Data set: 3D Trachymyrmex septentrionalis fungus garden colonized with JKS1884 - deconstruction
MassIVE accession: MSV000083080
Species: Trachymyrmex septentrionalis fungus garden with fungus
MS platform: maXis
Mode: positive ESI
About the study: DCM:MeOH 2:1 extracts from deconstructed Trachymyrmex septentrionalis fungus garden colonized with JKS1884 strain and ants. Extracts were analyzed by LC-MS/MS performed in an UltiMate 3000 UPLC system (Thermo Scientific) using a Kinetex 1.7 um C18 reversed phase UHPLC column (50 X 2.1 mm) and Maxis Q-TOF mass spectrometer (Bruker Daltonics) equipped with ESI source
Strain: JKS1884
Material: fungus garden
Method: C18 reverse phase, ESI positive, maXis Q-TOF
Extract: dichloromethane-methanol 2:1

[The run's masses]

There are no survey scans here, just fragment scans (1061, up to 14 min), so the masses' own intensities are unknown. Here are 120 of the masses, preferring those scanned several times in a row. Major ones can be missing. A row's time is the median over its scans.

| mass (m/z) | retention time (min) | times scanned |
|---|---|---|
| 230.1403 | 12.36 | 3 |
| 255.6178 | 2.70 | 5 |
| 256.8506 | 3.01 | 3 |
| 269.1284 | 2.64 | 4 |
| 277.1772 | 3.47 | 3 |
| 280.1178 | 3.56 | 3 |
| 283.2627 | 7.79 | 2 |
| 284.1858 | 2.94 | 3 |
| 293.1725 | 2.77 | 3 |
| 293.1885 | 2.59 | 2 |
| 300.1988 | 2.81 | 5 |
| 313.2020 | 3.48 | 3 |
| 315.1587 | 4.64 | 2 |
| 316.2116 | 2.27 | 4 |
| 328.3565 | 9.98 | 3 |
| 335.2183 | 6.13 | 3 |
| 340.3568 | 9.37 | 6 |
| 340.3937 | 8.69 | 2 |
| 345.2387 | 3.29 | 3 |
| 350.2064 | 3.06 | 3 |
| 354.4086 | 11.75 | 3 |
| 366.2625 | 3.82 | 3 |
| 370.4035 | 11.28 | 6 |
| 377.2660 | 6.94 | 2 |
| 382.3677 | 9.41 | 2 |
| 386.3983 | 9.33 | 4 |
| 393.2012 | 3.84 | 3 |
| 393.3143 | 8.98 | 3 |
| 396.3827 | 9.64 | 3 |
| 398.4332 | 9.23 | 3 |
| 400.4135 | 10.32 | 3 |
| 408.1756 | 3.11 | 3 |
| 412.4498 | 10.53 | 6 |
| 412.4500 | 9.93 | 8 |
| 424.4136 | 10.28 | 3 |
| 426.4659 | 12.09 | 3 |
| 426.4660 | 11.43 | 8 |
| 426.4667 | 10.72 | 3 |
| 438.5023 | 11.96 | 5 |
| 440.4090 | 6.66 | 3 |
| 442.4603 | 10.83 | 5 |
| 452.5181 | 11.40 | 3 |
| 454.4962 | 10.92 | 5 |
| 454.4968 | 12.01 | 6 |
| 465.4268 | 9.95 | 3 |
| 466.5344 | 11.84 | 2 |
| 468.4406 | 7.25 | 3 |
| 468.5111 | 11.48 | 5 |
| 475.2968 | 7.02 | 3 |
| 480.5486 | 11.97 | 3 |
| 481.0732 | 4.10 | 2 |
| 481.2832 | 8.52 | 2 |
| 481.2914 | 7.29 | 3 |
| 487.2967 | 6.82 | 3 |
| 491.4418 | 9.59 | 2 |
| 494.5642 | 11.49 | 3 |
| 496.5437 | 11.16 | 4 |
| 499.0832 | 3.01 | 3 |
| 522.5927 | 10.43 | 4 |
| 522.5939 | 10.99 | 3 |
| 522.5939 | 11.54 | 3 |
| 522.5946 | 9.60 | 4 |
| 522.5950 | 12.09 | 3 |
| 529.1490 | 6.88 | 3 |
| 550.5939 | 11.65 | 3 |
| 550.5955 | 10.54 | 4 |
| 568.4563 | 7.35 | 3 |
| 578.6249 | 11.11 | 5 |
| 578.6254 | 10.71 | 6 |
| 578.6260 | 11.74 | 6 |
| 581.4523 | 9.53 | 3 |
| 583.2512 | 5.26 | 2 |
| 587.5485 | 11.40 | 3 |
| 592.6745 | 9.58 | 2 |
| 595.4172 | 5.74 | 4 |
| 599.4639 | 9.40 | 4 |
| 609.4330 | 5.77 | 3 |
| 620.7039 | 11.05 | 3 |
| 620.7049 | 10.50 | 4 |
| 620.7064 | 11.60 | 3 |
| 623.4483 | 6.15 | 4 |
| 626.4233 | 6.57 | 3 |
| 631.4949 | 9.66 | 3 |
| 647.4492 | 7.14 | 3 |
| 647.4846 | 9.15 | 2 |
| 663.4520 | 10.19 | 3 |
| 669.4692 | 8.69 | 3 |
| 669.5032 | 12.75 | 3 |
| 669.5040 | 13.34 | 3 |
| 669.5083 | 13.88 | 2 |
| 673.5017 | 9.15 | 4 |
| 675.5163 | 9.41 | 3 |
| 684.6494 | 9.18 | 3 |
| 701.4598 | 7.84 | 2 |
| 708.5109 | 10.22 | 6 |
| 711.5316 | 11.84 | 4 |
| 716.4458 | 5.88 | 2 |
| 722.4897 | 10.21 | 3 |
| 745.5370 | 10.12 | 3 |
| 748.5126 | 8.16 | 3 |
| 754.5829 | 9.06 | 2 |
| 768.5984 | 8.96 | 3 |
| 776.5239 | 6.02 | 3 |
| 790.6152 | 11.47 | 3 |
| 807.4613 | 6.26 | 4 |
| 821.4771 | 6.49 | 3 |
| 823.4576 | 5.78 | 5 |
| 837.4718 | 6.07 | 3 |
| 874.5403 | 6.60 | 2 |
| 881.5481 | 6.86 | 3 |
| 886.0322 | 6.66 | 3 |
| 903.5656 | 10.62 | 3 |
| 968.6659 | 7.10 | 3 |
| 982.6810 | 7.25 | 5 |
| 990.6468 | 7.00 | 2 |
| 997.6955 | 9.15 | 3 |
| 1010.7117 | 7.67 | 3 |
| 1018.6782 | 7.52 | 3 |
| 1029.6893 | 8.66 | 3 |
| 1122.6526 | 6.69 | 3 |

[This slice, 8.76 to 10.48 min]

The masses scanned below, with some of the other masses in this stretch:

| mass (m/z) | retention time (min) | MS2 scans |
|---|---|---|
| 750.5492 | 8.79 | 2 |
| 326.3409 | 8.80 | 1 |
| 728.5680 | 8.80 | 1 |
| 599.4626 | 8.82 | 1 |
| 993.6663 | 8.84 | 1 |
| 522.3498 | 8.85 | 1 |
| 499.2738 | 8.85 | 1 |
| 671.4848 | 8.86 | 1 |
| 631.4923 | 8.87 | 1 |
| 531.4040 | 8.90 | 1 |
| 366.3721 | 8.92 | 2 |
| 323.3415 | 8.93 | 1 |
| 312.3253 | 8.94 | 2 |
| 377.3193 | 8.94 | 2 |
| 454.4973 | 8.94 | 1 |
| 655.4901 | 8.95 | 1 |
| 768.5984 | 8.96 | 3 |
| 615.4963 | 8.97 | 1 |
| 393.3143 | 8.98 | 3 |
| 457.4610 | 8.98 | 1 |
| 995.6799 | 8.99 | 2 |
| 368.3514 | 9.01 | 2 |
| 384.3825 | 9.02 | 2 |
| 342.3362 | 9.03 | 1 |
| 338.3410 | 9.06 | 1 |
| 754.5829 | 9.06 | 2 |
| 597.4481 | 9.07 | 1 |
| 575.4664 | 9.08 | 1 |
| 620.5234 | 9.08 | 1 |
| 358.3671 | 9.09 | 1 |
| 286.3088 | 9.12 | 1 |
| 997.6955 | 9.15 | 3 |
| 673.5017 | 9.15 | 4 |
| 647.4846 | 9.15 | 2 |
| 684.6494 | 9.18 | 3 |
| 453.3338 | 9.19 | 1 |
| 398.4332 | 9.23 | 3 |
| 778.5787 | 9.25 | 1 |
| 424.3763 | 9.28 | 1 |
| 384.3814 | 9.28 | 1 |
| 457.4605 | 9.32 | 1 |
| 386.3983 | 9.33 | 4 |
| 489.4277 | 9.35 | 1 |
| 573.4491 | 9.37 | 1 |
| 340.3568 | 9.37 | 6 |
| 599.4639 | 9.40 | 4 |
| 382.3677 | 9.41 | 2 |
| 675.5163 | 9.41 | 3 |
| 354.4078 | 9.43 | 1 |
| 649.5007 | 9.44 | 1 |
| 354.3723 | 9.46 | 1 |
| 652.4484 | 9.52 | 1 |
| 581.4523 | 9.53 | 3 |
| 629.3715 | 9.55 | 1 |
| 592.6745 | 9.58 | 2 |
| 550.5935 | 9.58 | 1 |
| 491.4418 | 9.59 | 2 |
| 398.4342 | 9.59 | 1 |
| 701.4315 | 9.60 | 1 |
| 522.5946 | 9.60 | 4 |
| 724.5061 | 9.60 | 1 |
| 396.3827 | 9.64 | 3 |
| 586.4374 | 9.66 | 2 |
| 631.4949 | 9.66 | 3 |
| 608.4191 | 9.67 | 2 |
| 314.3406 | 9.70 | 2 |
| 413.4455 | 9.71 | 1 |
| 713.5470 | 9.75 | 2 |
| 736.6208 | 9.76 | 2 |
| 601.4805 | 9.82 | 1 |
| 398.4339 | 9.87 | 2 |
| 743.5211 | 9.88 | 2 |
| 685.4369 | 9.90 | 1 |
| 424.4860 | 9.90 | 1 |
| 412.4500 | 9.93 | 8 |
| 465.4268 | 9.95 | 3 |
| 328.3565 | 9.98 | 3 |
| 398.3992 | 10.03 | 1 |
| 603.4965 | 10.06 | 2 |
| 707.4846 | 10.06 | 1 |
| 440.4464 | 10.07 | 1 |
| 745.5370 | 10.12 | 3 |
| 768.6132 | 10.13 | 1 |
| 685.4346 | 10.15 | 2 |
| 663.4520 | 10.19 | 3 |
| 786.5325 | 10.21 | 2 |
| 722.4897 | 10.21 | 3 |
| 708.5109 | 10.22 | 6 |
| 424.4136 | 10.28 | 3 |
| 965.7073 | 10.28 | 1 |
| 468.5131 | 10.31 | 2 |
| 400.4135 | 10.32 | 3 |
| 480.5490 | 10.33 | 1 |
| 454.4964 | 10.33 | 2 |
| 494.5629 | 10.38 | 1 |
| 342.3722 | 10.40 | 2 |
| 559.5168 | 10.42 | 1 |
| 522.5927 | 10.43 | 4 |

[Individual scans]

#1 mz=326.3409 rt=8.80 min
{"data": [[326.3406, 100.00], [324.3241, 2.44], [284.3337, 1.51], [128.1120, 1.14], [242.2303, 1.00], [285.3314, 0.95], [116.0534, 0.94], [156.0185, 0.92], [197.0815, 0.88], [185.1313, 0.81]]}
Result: Ion formula probably C21H44NO+. This scan alone may not settle the call.

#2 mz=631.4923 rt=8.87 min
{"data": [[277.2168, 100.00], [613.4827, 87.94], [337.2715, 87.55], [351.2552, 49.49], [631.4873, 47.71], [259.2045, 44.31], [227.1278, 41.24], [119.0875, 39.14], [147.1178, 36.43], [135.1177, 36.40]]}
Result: Ion formula probably C39H67O6+.

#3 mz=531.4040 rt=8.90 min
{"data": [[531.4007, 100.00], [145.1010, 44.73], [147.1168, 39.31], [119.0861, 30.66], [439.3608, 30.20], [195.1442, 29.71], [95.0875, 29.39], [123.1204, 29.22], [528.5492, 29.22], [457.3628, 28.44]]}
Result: The ion is C33H55O5+.

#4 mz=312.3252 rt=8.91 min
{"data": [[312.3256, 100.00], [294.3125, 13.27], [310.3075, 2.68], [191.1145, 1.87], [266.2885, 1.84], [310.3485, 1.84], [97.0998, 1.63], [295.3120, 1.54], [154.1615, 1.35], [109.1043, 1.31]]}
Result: The ion is C20H42NO+.

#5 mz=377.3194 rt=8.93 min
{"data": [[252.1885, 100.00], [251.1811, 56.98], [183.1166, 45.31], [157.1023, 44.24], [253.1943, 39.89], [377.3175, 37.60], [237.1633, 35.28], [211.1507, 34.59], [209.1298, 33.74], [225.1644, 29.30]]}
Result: Ion formula probably C28H41+.
Structure candidates, most likely first: CC(C)C(C)C=CC(C)C1CC=C2C3=C(CCC21C)C1(C)CCC(O)CC1=CC3 as [M+H-H2O]+: 8%; CC(C)C(C)C=CC(C)C1CCC2C3=CC=C4C=CCCC4(C)C3=CCC21C as [M+H]+: 7%; not listed: 85%
Peak assignments: 377.3175 C28H41+ precursor; 252.1885 C19H24+•; 237.1633 C18H21+; 225.1644 C17H21+; 183.1166 C14H15+

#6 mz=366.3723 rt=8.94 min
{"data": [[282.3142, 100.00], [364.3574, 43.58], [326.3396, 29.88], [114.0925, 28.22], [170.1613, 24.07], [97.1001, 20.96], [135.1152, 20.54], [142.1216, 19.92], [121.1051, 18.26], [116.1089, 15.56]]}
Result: The ion is C24H48NO+.

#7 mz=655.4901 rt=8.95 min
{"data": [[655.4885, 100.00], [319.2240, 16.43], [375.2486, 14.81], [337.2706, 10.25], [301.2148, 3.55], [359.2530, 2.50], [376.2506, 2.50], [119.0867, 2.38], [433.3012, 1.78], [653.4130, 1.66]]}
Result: Ion formula probably C39H68NaO6+.
Peak assignments: 655.4885 C39H68NaO6+ precursor; 375.2486 C21H36NaO4+; 337.2706 C19H38NaO3+; 319.2240 C18H32NaO3+

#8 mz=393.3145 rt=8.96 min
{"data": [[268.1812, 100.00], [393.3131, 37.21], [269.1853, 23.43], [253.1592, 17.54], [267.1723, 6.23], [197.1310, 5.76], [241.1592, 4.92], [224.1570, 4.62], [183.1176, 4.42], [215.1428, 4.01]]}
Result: Ion formula probably C28H41O+. This scan alone may not settle the call.
Structure candidates, most likely first: 1alpha,25-dihydroxyvitamin D2, C=C1C(=CC=C2CCCC3(C)C2CCC3C(C)C=CC(C)C(C)(C)O)CC(O)CC1O as [M+H-2H2O]+: 16%; ergosta-7,9(11),22-trien-3beta,5beta,6beta-triol, CC(C)C(C)C=CC(C)C1CCC2C3=CC(O)C4(O)CC(O)CCC4(C)C3=CCC21C as [M+H-2H2O]+: 5%; C=C(C=CC(C)C1CCC2C3=CC=C4CCCCC4(C)C3CCC21C)C(C)C=O as [M+H]+: 4%; not listed: 75%
Peak assignments: 393.3131 C28H41O+ precursor; 268.1812 C19H24O+•; 253.1592 C18H21O+; 241.1592 C17H21O+; 215.1428 C15H19O+; 183.1176 C14H15+

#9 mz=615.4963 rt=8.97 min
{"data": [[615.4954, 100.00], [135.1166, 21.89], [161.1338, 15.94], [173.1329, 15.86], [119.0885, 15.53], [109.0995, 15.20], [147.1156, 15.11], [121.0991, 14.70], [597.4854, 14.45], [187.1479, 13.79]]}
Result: The ion is C39H67O5+.

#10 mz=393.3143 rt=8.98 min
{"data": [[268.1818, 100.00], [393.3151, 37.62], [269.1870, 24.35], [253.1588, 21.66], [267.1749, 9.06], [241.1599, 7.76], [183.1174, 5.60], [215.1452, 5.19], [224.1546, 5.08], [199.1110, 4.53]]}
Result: Ion formula probably C28H41O+. This scan alone may not settle the call.
Peak assignments: 393.3151 C28H41O+ precursor; 268.1818 C19H24O+•; 267.1749 C19H23O+; 253.1588 C18H21O+; 241.1599 C17H21O+; 199.1110 C14H15O+; 183.1174 C14H15+

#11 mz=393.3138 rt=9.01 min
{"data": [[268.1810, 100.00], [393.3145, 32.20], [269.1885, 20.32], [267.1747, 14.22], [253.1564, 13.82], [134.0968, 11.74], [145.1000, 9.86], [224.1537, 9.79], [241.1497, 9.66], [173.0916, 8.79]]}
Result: Ion formula probably C28H41O+. Likely class: Steroids and steroid derivatives.
Structure candidates, most likely first: Ananstrep C, CC(C)C(C)C=CC(C)C1CCC2C3=C(CCC21C)C1(C)CCC(O)CC12OC2C3O as [M+H-2H2O]+: 6%; C=C(C=CC(C)C1CCC2C3=CC=C4CCCCC4(C)C3CCC21C)C(C)C=O as [M+H]+: 4%; not listed: 90%
Peak assignments: 393.3145 C28H41O+ precursor; 269.1885 C19H25O+; 268.1810 C19H24O+•; 267.1747 C19H23O+

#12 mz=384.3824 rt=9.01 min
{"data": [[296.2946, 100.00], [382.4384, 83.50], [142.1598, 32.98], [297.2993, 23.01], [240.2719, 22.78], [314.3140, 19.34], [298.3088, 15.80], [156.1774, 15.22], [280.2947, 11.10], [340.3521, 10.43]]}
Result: The ion is C24H50NO2+. This scan alone may not settle the call.

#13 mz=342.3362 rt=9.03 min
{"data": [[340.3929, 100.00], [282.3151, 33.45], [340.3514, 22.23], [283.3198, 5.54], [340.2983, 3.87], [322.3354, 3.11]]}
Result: Ion C21H44NO2+, likely [M+H]+ of C21H43NO2; structure open. Much of the strong signal is not assigned to this ion.

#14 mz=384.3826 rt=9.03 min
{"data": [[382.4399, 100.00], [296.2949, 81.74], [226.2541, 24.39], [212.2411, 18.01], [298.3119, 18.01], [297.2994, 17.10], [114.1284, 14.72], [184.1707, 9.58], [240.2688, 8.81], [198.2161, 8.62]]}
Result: The ion is C24H50NO2+. This scan alone may not settle the call.
Peak assignments: 298.3119 C19H40NO+ (C5H10O lost); 296.2949 C19H38NO+ (C5H12O lost); 240.2688 C16H34N+; 226.2541 C15H32N+; 114.1284 C7H16N+

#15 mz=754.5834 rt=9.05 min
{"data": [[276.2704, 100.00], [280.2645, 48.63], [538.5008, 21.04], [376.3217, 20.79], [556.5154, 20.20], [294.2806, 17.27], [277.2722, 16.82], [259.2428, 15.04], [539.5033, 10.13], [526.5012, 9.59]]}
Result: The ion is C43H80NO9+.

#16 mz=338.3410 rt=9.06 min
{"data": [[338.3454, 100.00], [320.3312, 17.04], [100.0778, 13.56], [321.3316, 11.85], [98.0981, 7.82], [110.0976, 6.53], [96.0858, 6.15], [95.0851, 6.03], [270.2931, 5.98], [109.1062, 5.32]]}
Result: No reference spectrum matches. No formula scored well. Losses from the precursor: H2O to 320.3312. By mass alone: 95.0851 C7H11+.

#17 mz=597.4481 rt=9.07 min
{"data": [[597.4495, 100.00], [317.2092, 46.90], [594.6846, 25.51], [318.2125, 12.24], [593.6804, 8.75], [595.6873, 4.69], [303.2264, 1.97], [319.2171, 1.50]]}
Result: Ion formula probably C36H62NaO5+.
Peak assignments: 597.4495 C36H62NaO5+ precursor; 317.2092 C18H30NaO3+

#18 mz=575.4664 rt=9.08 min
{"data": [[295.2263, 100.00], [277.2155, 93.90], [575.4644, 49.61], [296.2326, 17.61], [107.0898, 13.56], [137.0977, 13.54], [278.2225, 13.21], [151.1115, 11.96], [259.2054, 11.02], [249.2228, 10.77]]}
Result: Ion formula probably C36H63O5+. This scan alone may not settle the call.
Peak assignments: 575.4644 C36H63O5+ precursor; 295.2263 C18H31O3+; 278.2225 C18H30O2+•; 277.2155 C18H29O2+; 259.2054 C18H27O+; 151.1115 C10H15O+

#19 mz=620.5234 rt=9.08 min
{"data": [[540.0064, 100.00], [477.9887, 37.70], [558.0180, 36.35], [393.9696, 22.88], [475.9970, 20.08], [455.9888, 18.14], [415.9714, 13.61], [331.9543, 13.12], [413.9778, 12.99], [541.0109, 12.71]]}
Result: Ion formula probably C38H70NO5+. Much of the strong signal is not assigned to this ion.

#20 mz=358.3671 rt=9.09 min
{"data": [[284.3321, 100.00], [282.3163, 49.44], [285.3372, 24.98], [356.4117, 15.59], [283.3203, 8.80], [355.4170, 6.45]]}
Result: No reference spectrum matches. Ranked ion formulas (unconfirmed): C22H48NO2+ 0.60. If right, neutral C22H47NO2, [M+H]+. Assuming C22H48NO2+: peaks explained: 284.3321 C19H42N+, 282.3163 C19H40N+.

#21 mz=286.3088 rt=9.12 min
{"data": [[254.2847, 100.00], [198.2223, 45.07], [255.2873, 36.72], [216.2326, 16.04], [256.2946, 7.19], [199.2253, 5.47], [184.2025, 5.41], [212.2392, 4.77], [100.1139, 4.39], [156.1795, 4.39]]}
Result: Ion formula probably C18H40NO+. This scan alone may not settle the call.
Peak assignments: 254.2847 C17H36N+ (CH4O lost); 216.2326 C13H30NO+ (C5H10 lost); 198.2223 C13H28N+ (C5H12O lost)

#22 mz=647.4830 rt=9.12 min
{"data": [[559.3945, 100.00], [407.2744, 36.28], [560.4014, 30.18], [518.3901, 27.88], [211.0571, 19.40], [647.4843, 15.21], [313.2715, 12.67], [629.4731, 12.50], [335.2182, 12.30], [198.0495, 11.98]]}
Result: Ion formula probably C37H68NaO7+.
Peak assignments: 647.4843 C37H68NaO7+ precursor; 629.4731 C37H66NaO6+ (H2O lost); 560.4014 C32H57NaO6+•; 559.3945 C32H56NaO6+ (C5H12O lost); 407.2744 C22H40NaO5+; 335.2182 C18H32NaO4+; 211.0571 C8H12NaO5+

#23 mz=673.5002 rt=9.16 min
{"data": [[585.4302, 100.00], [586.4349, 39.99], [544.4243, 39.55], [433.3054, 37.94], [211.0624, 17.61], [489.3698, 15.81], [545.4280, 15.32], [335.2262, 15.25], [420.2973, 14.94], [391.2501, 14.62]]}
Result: Ion formula probably C39H70NaO7+. This ion alone may not settle the call.

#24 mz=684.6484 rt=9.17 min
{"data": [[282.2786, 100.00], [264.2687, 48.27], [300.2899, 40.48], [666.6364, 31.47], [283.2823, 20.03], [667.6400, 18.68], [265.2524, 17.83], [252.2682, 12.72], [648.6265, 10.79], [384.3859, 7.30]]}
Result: Tentatively the lipid Cer 42:0;O4 (C42H85NO5, [M+H]+).
Peak assignments: 666.6364 C42H84NO4+ (H2O lost); 648.6265 C42H82NO3+ (2 H2O lost); 300.2899 C18H38NO2+; 282.2786 C18H36NO+; 265.2524 C18H33O+; 264.2687 C18H34N+; 252.2682 C17H34N+

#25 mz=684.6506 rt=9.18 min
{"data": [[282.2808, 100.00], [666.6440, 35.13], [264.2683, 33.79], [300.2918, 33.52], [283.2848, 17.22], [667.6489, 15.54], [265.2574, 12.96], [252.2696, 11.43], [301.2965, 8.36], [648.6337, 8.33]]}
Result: Ion formula probably C42H86NO5+. This scan alone may not settle the call.

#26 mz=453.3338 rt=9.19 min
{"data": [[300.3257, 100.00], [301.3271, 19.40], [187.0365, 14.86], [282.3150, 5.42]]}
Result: Ion formula probably C28H46NaO3+. This ion alone may not settle the call. Much of the strong signal is not assigned to this ion.

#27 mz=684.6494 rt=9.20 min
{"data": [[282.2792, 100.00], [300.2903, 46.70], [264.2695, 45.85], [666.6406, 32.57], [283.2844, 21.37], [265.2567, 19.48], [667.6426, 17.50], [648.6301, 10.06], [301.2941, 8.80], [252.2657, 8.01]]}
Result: Tentatively the lipid Cer 42:0;O4 (C42H85NO5, [M+H]+).
Peak assignments: 666.6406 C42H84NO4+ (H2O lost); 648.6301 C42H82NO3+ (2 H2O lost); 300.2903 C18H38NO2+; 282.2792 C18H36NO+; 264.2695 C18H34N+

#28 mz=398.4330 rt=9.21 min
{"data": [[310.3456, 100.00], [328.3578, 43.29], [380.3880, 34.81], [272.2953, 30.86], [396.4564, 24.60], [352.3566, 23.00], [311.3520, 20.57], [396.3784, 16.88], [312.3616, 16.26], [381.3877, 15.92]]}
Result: Ion formula probably C26H56NO+. This scan alone may not settle the call.
Peak assignments: 328.3578 C21H46NO+ (C5H10 lost); 312.3616 C21H46N+ (C5H10O lost); 310.3456 C21H44N+ (C5H12O lost); 272.2953 C17H38NO+

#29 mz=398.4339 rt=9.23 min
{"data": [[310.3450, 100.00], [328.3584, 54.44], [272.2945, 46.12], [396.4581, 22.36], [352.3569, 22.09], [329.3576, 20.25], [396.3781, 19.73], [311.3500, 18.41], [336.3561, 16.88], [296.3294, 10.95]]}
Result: Ion formula probably C26H56NO+.
Peak assignments: 328.3584 C21H46NO+ (C5H10 lost); 310.3450 C21H44N+ (C5H12O lost); 272.2945 C17H38NO+

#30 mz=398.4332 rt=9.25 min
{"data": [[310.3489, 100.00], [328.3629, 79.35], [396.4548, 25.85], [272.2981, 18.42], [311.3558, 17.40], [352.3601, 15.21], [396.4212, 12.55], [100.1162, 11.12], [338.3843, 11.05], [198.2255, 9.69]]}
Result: Ion formula probably C26H56NO+. This scan alone may not settle the call. Much of the strong signal is not assigned to this ion.

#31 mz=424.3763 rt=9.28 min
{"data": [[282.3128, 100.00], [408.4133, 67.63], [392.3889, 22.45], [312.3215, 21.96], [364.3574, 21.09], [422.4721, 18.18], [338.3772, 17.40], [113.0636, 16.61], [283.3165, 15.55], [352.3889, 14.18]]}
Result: Ion formula probably C26H50NO3+. This scan alone may not settle the call.

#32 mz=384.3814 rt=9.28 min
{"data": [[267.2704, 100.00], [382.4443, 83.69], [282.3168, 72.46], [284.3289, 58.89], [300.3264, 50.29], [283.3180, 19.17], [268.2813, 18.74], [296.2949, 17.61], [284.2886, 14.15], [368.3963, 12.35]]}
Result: Ion formula probably C24H50NO2+. This scan alone may not settle the call.

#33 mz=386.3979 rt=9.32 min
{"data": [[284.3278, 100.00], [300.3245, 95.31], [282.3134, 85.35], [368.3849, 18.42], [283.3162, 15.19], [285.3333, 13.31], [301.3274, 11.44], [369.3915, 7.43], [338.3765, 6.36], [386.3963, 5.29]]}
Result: Ion formula probably C24H52NO2+. This ion alone may not settle the call.

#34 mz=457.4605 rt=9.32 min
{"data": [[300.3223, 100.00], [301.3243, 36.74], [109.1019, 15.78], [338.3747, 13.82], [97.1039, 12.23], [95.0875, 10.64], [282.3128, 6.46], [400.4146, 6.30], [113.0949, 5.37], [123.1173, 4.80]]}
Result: Ion formula probably C29H61O3+. This scan alone may not settle the call. Much of the strong signal is not assigned to this ion.

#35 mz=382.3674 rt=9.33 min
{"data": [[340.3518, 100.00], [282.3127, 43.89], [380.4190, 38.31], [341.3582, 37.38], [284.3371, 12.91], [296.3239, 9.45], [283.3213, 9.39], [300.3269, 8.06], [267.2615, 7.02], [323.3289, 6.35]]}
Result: Ion formula probably C24H48NO2+. This scan alone may not settle the call.

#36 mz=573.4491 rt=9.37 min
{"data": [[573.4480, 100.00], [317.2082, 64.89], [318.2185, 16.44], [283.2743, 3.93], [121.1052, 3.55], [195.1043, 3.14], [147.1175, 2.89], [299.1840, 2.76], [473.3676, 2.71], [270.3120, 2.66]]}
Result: Ion formula probably C36H61O5+.

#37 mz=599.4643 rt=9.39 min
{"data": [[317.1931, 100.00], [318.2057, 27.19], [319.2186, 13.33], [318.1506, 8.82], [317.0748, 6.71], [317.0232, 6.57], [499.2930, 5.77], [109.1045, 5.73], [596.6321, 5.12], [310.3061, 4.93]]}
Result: Ion formula probably C38H63O5+. This scan alone may not settle the call.

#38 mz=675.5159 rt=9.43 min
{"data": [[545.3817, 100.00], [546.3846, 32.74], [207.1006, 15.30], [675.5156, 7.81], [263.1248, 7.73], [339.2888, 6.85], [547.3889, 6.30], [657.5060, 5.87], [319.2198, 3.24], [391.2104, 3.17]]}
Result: Ion formula probably C39H72NaO7+.
Peak assignments: 675.5156 C39H72NaO7+ precursor; 657.5060 C39H70NaO6+ (H2O lost); 545.3817 C31H54NaO6+; 339.2888 C21H39O3+; 263.1248 C13H20NaO4+; 207.1006 C12H15O3+

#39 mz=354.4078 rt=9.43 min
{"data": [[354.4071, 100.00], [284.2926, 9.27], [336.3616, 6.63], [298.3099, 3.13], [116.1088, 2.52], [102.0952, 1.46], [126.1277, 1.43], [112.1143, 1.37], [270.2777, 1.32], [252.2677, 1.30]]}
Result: Ion formula probably C24H52N+. This scan alone may not settle the call.

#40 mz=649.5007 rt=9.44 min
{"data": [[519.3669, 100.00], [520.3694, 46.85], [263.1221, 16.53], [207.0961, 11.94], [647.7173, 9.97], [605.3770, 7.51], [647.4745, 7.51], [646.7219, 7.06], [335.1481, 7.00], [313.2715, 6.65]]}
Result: Ion formula probably C37H70NaO7+. This scan alone may not settle the call.
Peak assignments: 519.3669 C29H52NaO6+

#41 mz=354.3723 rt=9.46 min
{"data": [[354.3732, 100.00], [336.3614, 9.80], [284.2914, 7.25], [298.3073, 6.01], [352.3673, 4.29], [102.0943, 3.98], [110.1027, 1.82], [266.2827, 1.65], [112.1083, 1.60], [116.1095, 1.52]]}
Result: Ion formula probably C23H48NO+. This scan alone may not settle the call.

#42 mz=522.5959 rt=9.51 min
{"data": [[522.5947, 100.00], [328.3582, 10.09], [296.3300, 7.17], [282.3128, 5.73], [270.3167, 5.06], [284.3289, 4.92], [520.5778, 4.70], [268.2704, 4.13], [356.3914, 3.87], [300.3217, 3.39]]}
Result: Ion formula probably C36H76N+.

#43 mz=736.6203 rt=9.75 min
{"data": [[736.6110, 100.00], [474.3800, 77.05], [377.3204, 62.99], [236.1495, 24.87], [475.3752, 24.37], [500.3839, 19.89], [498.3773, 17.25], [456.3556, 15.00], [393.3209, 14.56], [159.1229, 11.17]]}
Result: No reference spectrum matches. No formula scored well.

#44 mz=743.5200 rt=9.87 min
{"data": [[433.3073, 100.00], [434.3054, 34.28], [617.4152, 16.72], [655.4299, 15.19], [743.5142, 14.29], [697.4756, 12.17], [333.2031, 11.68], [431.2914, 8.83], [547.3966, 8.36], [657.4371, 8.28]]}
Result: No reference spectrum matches. Ranked ion formulas (unconfirmed): C43H71N2O8+ 0.14.

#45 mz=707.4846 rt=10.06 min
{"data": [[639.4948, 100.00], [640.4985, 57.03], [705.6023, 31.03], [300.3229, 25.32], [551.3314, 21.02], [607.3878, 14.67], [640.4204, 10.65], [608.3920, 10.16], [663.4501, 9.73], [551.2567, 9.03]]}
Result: Ion formula probably C42H68NaO7+. This ion alone may not settle the call. Much of the strong signal is not assigned to this ion.

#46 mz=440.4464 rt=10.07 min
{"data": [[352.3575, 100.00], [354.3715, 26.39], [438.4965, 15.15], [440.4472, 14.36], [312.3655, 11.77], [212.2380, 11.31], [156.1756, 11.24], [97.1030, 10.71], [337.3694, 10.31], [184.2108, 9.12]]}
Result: Ion formula probably C28H58NO2+.
Peak assignments: 440.4472 C28H58NO2+ precursor; 354.3715 C23H48NO+ (C5H10O lost); 352.3575 C23H46NO+ (C5H12O lost); 212.2380 C14H30N+; 156.1756 C10H22N+

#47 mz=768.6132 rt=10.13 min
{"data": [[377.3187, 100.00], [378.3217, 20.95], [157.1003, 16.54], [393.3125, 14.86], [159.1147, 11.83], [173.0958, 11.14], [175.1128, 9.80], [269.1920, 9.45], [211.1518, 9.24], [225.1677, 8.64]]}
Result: Ion formula probably C48H82NO6+.
Peak assignments: 377.3187 C28H41+; 173.0958 C12H13O+; 157.1003 C12H13+

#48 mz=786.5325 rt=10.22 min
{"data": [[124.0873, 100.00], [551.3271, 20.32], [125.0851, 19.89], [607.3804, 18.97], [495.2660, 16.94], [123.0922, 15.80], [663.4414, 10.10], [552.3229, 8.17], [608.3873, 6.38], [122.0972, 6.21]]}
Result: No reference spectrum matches. No formula scored well. By mass alone: 123.0922 C7H11N2+, 122.0972 C8H12N+.

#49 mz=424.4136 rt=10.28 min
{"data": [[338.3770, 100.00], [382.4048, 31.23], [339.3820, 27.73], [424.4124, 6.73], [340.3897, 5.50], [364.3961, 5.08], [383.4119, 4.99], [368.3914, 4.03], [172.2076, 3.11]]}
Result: Ion formula probably C27H54NO2+. This scan alone may not settle the call.
Peak assignments: 424.4124 C27H54NO2+ precursor; 382.4048 C25H52NO+ (C2H2O lost); 338.3770 C23H48N+ (C4H6O2 lost)

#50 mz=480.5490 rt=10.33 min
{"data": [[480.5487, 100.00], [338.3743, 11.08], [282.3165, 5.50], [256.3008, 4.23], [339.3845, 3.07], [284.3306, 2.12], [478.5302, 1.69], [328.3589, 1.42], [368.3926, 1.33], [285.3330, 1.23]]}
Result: Ion formula probably C33H70N+.

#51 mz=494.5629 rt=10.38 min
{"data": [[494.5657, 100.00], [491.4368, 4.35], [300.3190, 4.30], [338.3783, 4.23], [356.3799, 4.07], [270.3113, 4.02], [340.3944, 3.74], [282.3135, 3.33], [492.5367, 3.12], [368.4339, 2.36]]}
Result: Ion formula probably C34H72N+. This scan alone may not settle the call.

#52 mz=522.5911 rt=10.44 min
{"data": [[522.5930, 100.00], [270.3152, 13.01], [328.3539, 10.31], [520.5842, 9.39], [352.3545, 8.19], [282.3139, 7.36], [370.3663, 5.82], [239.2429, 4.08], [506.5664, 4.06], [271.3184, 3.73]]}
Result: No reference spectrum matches. No formula scored well.

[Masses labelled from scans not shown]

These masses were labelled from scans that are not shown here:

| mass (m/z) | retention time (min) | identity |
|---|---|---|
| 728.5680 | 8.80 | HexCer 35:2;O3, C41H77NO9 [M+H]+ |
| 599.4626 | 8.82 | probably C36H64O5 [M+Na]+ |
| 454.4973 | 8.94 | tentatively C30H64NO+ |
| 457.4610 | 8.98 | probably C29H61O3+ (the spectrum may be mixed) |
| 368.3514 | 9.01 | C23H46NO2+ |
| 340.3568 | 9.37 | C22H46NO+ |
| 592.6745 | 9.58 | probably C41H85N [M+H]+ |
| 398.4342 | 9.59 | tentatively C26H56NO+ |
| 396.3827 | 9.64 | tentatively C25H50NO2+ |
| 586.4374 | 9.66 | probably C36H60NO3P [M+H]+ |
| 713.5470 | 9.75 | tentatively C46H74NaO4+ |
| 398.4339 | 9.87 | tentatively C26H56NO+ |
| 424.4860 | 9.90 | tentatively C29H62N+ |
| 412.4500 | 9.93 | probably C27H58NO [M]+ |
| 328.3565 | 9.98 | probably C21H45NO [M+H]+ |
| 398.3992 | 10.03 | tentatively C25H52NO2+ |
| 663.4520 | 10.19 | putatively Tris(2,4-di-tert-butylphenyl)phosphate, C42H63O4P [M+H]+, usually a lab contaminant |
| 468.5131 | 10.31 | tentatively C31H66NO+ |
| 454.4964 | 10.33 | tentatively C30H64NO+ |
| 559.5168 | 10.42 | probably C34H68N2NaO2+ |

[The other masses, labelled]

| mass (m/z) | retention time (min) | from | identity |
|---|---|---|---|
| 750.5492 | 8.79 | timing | probably [M+Na]+ of the molecule that gives 728.5680 (HexCer 35:2;O3) |
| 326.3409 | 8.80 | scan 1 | tentatively C21H44NO+ |
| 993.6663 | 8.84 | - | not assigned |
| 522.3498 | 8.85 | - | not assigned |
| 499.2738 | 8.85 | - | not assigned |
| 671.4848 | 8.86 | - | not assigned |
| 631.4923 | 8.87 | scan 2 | tentatively C39H67O6+ |
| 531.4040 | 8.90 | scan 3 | probably C33H55O5+ |
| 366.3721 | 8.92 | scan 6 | probably C24H48NO+ |
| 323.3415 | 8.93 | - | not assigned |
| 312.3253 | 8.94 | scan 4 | probably C20H42NO+ |
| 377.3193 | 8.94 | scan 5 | tentatively C28H41+ |
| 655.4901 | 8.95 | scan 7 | tentatively C39H68NaO6+ |
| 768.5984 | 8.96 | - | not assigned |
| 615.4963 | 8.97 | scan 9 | probably C39H67O5+ |
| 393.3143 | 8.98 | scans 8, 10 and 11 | tentatively C28H41O+ |
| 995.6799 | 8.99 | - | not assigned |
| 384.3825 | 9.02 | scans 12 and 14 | probably C24H50NO2+ |
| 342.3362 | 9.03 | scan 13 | probably C21H43NO2 [M+H]+ (the spectrum may be mixed) |
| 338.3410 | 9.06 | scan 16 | not assigned |
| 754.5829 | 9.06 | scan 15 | probably C43H80NO9+ |
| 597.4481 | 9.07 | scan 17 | tentatively C36H62NaO5+ |
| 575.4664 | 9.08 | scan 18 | tentatively C36H63O5+ |
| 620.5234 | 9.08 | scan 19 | tentatively C38H70NO5+ (the spectrum may be mixed) |
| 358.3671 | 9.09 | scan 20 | not assigned |
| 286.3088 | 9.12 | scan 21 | tentatively C18H40NO+ |
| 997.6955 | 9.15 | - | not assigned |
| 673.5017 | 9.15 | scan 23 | tentatively C39H70NaO7+ |
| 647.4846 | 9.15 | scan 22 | tentatively C37H68NaO7+ |
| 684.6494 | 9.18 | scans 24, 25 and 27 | tentatively Cer 42:0;O4, C42H85NO5 [M+H]+ |
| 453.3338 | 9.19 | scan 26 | tentatively C28H46NaO3+ (the spectrum may be mixed) |
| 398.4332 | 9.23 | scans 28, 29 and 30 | tentatively C26H56NO+ |
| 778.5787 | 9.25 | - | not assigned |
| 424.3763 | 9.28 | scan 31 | tentatively C26H50NO3+ |
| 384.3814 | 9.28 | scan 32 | tentatively C24H50NO2+ |
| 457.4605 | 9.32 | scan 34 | tentatively C29H61O3+ (the spectrum may be mixed) |
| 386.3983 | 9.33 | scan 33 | tentatively C24H52NO2+ |
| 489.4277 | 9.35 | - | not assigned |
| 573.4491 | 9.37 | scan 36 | tentatively C36H61O5+ |
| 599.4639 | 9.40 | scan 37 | tentatively C38H63O5+ |
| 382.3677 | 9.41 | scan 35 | tentatively C24H48NO2+ |
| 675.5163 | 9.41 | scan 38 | tentatively C39H72NaO7+ |
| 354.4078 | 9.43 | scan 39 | tentatively C24H52N+ |
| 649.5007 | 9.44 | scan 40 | tentatively C37H70NaO7+ |
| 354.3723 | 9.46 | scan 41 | tentatively C23H48NO+ |
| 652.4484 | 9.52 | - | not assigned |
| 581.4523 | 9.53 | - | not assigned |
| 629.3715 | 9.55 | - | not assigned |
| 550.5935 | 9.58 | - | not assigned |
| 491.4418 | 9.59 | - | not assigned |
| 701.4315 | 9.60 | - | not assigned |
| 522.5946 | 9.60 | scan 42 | tentatively C36H76N+ |
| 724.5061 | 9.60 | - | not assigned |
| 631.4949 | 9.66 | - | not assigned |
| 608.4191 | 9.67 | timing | probably [M+Na]+ of the molecule that gives 586.4374 (C36H60NO3P) |
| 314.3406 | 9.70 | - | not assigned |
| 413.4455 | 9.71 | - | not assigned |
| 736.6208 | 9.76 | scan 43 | not assigned |
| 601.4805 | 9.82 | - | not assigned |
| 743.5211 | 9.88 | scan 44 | not assigned |
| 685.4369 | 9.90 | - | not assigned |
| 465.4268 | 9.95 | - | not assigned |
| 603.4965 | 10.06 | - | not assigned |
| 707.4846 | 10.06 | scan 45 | tentatively C42H68NaO7+ (the spectrum may be mixed) |
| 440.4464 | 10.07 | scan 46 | tentatively C28H58NO2+ |
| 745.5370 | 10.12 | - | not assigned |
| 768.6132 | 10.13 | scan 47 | tentatively C48H82NO6+ |
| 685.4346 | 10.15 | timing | probably [M+Na]+ of the molecule that gives 663.4520 (putatively Tris(2,4-di-tert-butylphenyl)phosphate), usually a lab contaminant |
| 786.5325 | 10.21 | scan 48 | not assigned |
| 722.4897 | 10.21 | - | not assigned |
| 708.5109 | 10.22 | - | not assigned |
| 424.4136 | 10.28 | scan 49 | tentatively C27H54NO2+ |
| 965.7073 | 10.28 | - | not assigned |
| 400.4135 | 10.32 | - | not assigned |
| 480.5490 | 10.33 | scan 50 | tentatively C33H70N+ |
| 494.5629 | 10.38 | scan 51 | tentatively C34H72N+ |
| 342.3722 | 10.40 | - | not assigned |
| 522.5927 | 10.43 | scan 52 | not assigned |

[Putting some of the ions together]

- At 8.80 min, 2 masses probably come from one molecule, HexCer 35:2;O3 (C41H77NO9): 728.5680 [M+H]+ and 750.5492 [M+Na]+.
- At 9.66 min, 2 masses probably come from one molecule, C36H60NO3P: 586.4374 [M+H]+ and 608.4191 [M+Na]+.
- At 10.19 min, 2 masses probably come from one molecule, putatively Tris(2,4-di-tert-butylphenyl)phosphate (C42H63O4P), usually a lab contaminant: 663.4520 [M+H]+ and 685.4346 [M+Na]+.